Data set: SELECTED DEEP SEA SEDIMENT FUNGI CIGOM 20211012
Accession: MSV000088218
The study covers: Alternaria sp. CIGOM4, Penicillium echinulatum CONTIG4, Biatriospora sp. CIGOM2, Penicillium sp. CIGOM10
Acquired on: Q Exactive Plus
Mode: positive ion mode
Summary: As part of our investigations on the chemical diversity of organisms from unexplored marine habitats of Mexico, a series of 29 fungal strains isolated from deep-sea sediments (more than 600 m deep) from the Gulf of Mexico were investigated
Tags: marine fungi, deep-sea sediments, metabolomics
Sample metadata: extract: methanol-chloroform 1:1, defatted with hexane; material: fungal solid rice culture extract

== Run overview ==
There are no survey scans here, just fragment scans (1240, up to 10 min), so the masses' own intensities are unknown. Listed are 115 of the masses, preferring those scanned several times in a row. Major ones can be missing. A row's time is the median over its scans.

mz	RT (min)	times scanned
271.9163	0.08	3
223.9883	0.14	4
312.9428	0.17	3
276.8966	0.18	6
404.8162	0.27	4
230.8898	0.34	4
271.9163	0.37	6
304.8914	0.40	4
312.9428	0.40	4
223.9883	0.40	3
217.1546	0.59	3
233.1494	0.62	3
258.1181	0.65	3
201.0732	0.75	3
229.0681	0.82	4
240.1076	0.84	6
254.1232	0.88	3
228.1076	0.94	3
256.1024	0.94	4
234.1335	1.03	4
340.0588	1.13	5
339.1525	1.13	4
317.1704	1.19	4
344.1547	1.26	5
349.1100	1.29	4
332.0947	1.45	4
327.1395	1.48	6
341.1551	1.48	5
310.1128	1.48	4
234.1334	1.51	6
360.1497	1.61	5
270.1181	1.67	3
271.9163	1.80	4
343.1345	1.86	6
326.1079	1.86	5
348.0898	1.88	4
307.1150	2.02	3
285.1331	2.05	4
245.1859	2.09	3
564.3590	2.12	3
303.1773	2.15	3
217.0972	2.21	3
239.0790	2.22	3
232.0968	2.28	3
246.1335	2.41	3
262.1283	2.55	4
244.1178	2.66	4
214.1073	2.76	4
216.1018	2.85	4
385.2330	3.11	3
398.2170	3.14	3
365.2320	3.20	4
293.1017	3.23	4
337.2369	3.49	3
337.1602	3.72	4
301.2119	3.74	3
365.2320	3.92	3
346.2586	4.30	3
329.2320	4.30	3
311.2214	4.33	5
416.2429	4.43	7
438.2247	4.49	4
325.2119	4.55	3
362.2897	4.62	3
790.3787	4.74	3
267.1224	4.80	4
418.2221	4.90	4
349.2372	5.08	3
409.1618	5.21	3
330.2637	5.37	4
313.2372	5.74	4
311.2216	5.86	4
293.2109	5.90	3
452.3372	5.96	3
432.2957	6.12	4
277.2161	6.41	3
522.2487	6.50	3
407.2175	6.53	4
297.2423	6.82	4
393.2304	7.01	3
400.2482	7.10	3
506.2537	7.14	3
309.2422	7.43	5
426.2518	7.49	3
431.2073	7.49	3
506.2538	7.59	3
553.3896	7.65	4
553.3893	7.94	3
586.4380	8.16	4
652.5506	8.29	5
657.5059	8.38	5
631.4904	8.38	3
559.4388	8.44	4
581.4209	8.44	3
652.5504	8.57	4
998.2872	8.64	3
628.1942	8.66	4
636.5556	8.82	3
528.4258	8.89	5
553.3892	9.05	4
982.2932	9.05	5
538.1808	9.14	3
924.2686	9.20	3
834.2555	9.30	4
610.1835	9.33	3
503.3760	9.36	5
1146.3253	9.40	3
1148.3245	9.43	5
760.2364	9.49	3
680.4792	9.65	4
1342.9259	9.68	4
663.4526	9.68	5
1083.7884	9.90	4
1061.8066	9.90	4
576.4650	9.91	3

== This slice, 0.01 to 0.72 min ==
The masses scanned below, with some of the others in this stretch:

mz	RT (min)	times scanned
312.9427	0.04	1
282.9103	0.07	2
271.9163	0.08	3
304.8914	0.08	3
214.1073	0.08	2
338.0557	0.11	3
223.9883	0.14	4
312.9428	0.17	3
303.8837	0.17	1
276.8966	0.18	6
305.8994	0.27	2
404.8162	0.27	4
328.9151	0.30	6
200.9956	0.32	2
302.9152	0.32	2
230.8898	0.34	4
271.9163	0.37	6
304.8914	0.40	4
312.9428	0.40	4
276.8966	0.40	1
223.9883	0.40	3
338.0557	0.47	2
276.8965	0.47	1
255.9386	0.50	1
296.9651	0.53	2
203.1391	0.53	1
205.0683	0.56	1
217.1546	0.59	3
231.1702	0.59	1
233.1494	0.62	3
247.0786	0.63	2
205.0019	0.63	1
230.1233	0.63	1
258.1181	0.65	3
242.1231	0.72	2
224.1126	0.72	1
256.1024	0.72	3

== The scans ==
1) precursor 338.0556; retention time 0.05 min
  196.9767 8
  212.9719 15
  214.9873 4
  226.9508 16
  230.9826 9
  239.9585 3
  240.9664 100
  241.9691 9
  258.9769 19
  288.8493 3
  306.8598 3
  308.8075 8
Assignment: Likely inorganic or metal-containing ion. Estimated probability 0.80.

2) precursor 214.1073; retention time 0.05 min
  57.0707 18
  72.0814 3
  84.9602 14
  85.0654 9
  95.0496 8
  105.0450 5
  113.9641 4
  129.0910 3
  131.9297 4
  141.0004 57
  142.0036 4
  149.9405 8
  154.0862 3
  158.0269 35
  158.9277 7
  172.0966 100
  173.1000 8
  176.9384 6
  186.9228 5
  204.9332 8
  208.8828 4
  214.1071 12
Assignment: Ion formula probably C10H16NO4+. Estimated probability 0.70.
Assigned peaks: 57.0707: C4H9+; 85.0654: C5H9O+; 95.0496: C6H7O+; 172.0966: C8H14NO3+; 214.1071: C10H16NO4+ precursor

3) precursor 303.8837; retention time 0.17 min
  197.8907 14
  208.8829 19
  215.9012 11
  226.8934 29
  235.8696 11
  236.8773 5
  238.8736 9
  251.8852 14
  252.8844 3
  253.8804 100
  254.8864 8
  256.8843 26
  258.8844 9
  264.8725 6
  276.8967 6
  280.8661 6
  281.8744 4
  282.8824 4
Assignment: Likely inorganic or metal-containing ion. Estimated probability 0.80.

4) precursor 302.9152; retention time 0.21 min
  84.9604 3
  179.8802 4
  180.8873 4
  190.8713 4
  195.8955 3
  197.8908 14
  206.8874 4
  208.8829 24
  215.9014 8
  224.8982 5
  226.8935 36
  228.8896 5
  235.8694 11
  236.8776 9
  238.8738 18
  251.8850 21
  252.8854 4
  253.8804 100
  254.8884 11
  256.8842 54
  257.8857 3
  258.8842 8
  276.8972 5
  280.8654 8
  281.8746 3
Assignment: Likely inorganic or metal-containing ion. Estimated probability 0.80.

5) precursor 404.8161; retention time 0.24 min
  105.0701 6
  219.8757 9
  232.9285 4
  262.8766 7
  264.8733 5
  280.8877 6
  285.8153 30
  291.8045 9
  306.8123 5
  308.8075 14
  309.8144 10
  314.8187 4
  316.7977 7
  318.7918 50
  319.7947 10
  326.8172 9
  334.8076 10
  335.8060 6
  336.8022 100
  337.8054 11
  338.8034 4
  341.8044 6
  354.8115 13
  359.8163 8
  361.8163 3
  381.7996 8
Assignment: Likely inorganic or metal-containing ion. Estimated probability 0.80.

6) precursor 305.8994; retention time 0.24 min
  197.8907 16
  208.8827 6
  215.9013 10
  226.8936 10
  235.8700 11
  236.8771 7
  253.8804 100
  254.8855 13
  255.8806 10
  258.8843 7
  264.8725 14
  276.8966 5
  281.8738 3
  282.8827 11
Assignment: Likely inorganic or metal-containing ion. Estimated probability 0.80.

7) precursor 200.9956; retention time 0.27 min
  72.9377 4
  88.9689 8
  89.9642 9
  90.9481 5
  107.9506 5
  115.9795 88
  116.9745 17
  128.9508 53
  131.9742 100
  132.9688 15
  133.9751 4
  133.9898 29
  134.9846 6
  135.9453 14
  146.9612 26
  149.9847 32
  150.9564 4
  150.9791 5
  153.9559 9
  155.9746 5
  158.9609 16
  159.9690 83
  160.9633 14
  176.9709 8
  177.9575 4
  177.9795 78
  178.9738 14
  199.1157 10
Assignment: Likely inorganic or metal-containing ion. Estimated probability 0.80.

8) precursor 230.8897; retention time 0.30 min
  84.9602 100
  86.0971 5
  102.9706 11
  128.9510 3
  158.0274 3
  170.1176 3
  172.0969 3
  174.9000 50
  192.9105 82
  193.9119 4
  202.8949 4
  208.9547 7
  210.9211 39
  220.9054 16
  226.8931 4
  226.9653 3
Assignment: Likely inorganic or metal-containing ion. Estimated probability 0.80.

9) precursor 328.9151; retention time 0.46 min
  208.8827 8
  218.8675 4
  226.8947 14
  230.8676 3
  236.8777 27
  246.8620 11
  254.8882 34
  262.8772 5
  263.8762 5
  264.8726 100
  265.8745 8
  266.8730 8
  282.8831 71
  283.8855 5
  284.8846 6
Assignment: Likely inorganic or metal-containing ion. Estimated probability 0.80.

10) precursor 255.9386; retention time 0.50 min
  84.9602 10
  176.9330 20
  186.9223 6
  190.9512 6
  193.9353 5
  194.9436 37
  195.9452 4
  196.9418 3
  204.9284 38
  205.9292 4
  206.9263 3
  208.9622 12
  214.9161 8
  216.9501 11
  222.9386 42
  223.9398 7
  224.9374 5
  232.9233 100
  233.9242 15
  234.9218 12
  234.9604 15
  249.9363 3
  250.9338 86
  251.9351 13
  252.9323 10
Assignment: Likely inorganic or metal-containing ion. Estimated probability 0.80.

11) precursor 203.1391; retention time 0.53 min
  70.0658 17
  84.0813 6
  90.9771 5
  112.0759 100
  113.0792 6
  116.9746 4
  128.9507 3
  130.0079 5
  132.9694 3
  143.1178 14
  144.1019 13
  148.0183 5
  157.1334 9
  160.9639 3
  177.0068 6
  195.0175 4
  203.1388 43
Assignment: C9H19N2O3+; most likely C9H18N2O3 as [M+H]+. No structure assigned. Estimated probability 0.78.
Assigned peaks: 70.0658: C4H8N+; 84.0813: C5H10N+; 112.0759: C6H10NO+; 143.1178: C7H15N2O+; 144.1019: C7H14NO2+; 157.1334: C8H17N2O+; 203.1388: C9H19N2O3+ precursor

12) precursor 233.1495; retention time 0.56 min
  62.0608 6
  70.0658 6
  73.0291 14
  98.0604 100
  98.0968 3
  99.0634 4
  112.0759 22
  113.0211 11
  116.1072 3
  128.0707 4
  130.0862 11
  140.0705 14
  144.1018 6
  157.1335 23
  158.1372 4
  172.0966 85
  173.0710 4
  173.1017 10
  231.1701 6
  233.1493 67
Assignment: C10H21N2O4+; most likely C10H20N2O4 as [M+H]+. No structure assigned. Estimated probability 0.73.
Assigned peaks: 62.0608: C2H8NO+; 70.0658: C4H8N+; 73.0291: C3H5O2+; 98.0604: C5H8NO+; 112.0759: C6H10NO+; 128.0707: C6H10NO2+; 130.0862: C6H12NO2+; 140.0705: C7H10NO2+; 144.1018: C7H14NO2+; 157.1335: C8H17N2O+; 172.0966: C8H14NO3+; 233.1493: C10H21N2O4+ precursor

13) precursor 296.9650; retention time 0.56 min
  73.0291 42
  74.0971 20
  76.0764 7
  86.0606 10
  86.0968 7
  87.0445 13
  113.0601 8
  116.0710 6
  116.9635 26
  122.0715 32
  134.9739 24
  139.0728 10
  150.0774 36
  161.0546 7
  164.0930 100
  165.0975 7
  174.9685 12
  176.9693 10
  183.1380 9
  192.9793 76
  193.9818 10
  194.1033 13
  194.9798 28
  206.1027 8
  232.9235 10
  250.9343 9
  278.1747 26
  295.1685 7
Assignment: Likely inorganic or metal-containing ion. This scan alone may not settle the call. Estimated probability 0.78.

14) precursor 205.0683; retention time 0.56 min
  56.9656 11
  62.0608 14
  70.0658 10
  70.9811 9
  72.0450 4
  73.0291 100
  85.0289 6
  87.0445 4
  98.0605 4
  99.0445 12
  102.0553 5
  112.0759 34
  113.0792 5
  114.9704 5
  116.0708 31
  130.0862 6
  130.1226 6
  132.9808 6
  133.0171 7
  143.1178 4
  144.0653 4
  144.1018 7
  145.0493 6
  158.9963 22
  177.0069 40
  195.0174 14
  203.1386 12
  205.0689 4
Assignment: Ion formula probably C6H14NaO6+. This spectrum alone may not be enough to confirm it. Much of the strong signal is not assigned to this ion.

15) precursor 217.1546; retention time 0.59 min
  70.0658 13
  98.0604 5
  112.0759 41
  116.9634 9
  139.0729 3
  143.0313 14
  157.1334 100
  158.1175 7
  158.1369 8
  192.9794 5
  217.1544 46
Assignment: Neutral losses: C2H4O2 to 157.1334. Small ions: 158.1175 C8H16NO2+, 112.0759 C6H10NO+.

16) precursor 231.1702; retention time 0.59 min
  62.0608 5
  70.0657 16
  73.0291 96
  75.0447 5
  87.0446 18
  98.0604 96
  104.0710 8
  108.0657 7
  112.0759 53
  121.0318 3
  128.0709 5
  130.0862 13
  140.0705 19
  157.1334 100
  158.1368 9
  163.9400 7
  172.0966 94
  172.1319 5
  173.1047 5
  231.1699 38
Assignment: Ion formula probably C11H23N2O3+. Estimated probability 0.80.
Assigned peaks: 62.0608: C2H8NO+; 70.0657: C4H8N+; 73.0291: C3H5O2+; 75.0447: C3H7O2+; 87.0446: C4H7O2+; 98.0604: C5H8NO+; 104.0710: C4H10NO2+; 108.0657: C3H10NO3+; 112.0759: C6H10NO+; 128.0709: C6H10NO2+; 130.0862: C6H12NO2+; 157.1334: C8H17N2O+; 172.0966: C8H14NO3+; 231.1699: C11H23N2O3+ precursor

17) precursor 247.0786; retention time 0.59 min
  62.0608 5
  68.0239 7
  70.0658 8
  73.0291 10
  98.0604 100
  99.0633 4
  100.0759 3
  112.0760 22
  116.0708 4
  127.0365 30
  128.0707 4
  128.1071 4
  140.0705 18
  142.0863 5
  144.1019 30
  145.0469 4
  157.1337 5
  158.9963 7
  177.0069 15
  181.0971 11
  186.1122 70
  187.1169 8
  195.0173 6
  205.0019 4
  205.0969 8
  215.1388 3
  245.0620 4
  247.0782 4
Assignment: Ion formula probably C8H16NaO7+. This ion alone may not settle the call. Much of the strong signal is not assigned to this ion.

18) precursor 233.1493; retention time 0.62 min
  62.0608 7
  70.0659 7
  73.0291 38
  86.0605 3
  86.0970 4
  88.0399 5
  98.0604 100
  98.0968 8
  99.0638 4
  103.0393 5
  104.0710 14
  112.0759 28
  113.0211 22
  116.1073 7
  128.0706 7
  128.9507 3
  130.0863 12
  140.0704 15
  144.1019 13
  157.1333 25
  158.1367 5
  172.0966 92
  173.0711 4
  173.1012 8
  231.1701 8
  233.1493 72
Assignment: C10H21N2O4+; most likely C10H20N2O4 as [M+H]+. No structure assigned. Estimated probability 0.73.
Assigned peaks: 62.0608: C2H8NO+; 70.0659: C4H8N+; 73.0291: C3H5O2+; 86.0970: C5H12N+; 88.0399: C3H6NO2+; 98.0604: C5H8NO+; 98.0968: C6H12N+; 103.0393: C4H7O3+; 104.0710: C4H10NO2+; 112.0759: C6H10NO+; 116.1073: C6H14NO+; 128.0706: C6H10NO2+; 130.0863: C6H12NO2+; 140.0704: C7H10NO2+; 144.1019: C7H14NO2+; 157.1333: C8H17N2O+; 172.0966: C8H14NO3+; 233.1493: C10H21N2O4+ precursor

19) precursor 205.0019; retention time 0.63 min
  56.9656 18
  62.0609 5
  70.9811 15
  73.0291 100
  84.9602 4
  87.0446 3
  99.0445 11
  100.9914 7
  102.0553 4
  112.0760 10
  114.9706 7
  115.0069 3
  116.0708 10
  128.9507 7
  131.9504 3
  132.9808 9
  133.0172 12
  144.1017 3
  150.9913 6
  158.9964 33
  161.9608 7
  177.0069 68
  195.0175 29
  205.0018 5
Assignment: Likely metal adduct ion. Estimated probability 0.57.

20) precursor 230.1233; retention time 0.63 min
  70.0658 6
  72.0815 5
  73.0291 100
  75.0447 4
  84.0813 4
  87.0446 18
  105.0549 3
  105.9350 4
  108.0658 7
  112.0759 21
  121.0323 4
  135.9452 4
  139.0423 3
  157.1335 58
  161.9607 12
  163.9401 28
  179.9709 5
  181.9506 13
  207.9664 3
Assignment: Ion formula probably C7H20NO7+. Estimated probability 0.66.
Assigned peaks: 70.0658: C4H8N+; 72.0815: C4H10N+; 73.0291: C3H5O2+; 75.0447: C3H7O2+; 84.0813: C5H10N+; 87.0446: C4H7O2+; 108.0658: C3H10NO3+; 112.0759: C6H10NO+

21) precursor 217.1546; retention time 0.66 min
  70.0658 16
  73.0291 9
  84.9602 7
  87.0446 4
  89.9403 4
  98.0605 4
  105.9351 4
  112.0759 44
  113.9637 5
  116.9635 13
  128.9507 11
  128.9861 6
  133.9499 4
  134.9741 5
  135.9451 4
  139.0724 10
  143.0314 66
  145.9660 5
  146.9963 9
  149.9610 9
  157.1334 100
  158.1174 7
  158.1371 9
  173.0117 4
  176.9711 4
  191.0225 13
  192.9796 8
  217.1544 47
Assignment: Neutral losses: C2H4O2 to 157.1334. Small ions: 112.0759 C6H10NO+.

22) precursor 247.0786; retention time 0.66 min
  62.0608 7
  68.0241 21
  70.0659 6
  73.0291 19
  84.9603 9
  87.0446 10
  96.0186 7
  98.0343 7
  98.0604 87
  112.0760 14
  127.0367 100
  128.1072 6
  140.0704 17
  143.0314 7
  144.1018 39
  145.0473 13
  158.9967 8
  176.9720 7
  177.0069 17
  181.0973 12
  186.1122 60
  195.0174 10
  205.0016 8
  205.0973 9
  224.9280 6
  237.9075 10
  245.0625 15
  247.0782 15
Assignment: Ion formula probably C8H16NaO7+. This ion alone may not settle the call. Much of the strong signal is not assigned to this ion.

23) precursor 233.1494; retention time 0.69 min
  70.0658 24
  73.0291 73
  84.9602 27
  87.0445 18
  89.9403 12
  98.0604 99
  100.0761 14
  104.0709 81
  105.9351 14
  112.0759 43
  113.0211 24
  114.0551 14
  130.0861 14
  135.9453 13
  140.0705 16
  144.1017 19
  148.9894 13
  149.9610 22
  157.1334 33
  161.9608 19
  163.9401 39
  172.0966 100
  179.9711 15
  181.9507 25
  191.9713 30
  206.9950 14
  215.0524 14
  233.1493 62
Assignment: C10H21N2O4+; most likely C10H20N2O4 as [M+H]+. No structure assigned. Estimated probability 0.78.
Assigned peaks: 70.0658: C4H8N+; 73.0291: C3H5O2+; 87.0445: C4H7O2+; 98.0604: C5H8NO+; 100.0761: C5H10NO+; 104.0709: C4H10NO2+; 112.0759: C6H10NO+; 114.0551: C5H8NO2+; 130.0861: C6H12NO2+; 140.0705: C7H10NO2+; 144.1017: C7H14NO2+; 157.1334: C8H17N2O+; 172.0966: C8H14NO3+; 233.1493: C10H21N2O4+ precursor

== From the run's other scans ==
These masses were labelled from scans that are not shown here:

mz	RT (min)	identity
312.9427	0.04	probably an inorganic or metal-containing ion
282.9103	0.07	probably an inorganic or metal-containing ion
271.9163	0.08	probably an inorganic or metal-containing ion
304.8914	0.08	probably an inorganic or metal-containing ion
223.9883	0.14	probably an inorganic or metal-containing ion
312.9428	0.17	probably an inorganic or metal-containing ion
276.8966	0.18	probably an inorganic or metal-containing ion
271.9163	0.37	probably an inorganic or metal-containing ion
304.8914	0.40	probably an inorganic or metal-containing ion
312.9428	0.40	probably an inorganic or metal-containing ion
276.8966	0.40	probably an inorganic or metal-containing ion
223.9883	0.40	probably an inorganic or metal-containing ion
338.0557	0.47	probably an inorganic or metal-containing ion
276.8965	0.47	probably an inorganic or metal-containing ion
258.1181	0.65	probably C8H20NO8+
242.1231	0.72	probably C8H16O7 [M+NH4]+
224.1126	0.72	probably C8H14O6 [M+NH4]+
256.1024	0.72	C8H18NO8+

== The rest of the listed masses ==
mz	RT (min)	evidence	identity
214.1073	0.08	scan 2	tentatively C10H16NO4+
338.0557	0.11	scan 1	probably an inorganic or metal-containing ion
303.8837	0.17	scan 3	probably an inorganic or metal-containing ion
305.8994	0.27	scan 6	probably an inorganic or metal-containing ion
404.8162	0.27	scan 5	probably an inorganic or metal-containing ion
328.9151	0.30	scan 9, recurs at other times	probably an inorganic or metal-containing ion (perhaps background, or a peak's tail)
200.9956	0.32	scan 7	probably an inorganic or metal-containing ion
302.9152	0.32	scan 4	probably an inorganic or metal-containing ion
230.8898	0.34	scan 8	probably an inorganic or metal-containing ion
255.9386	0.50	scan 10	probably an inorganic or metal-containing ion
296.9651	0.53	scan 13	probably an inorganic or metal-containing ion
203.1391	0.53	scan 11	probably C9H18N2O3 [M+H]+
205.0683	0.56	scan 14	tentatively C6H14NaO6+ (the spectrum may be mixed)
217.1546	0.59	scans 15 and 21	unassigned
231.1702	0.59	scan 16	tentatively C11H23N2O3+
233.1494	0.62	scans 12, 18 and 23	probably C10H20N2O4 [M+H]+
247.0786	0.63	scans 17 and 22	tentatively C8H16NaO7+ (the spectrum may be mixed)
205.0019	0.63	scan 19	probably a metal adduct ion
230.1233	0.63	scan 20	tentatively C7H20NO7+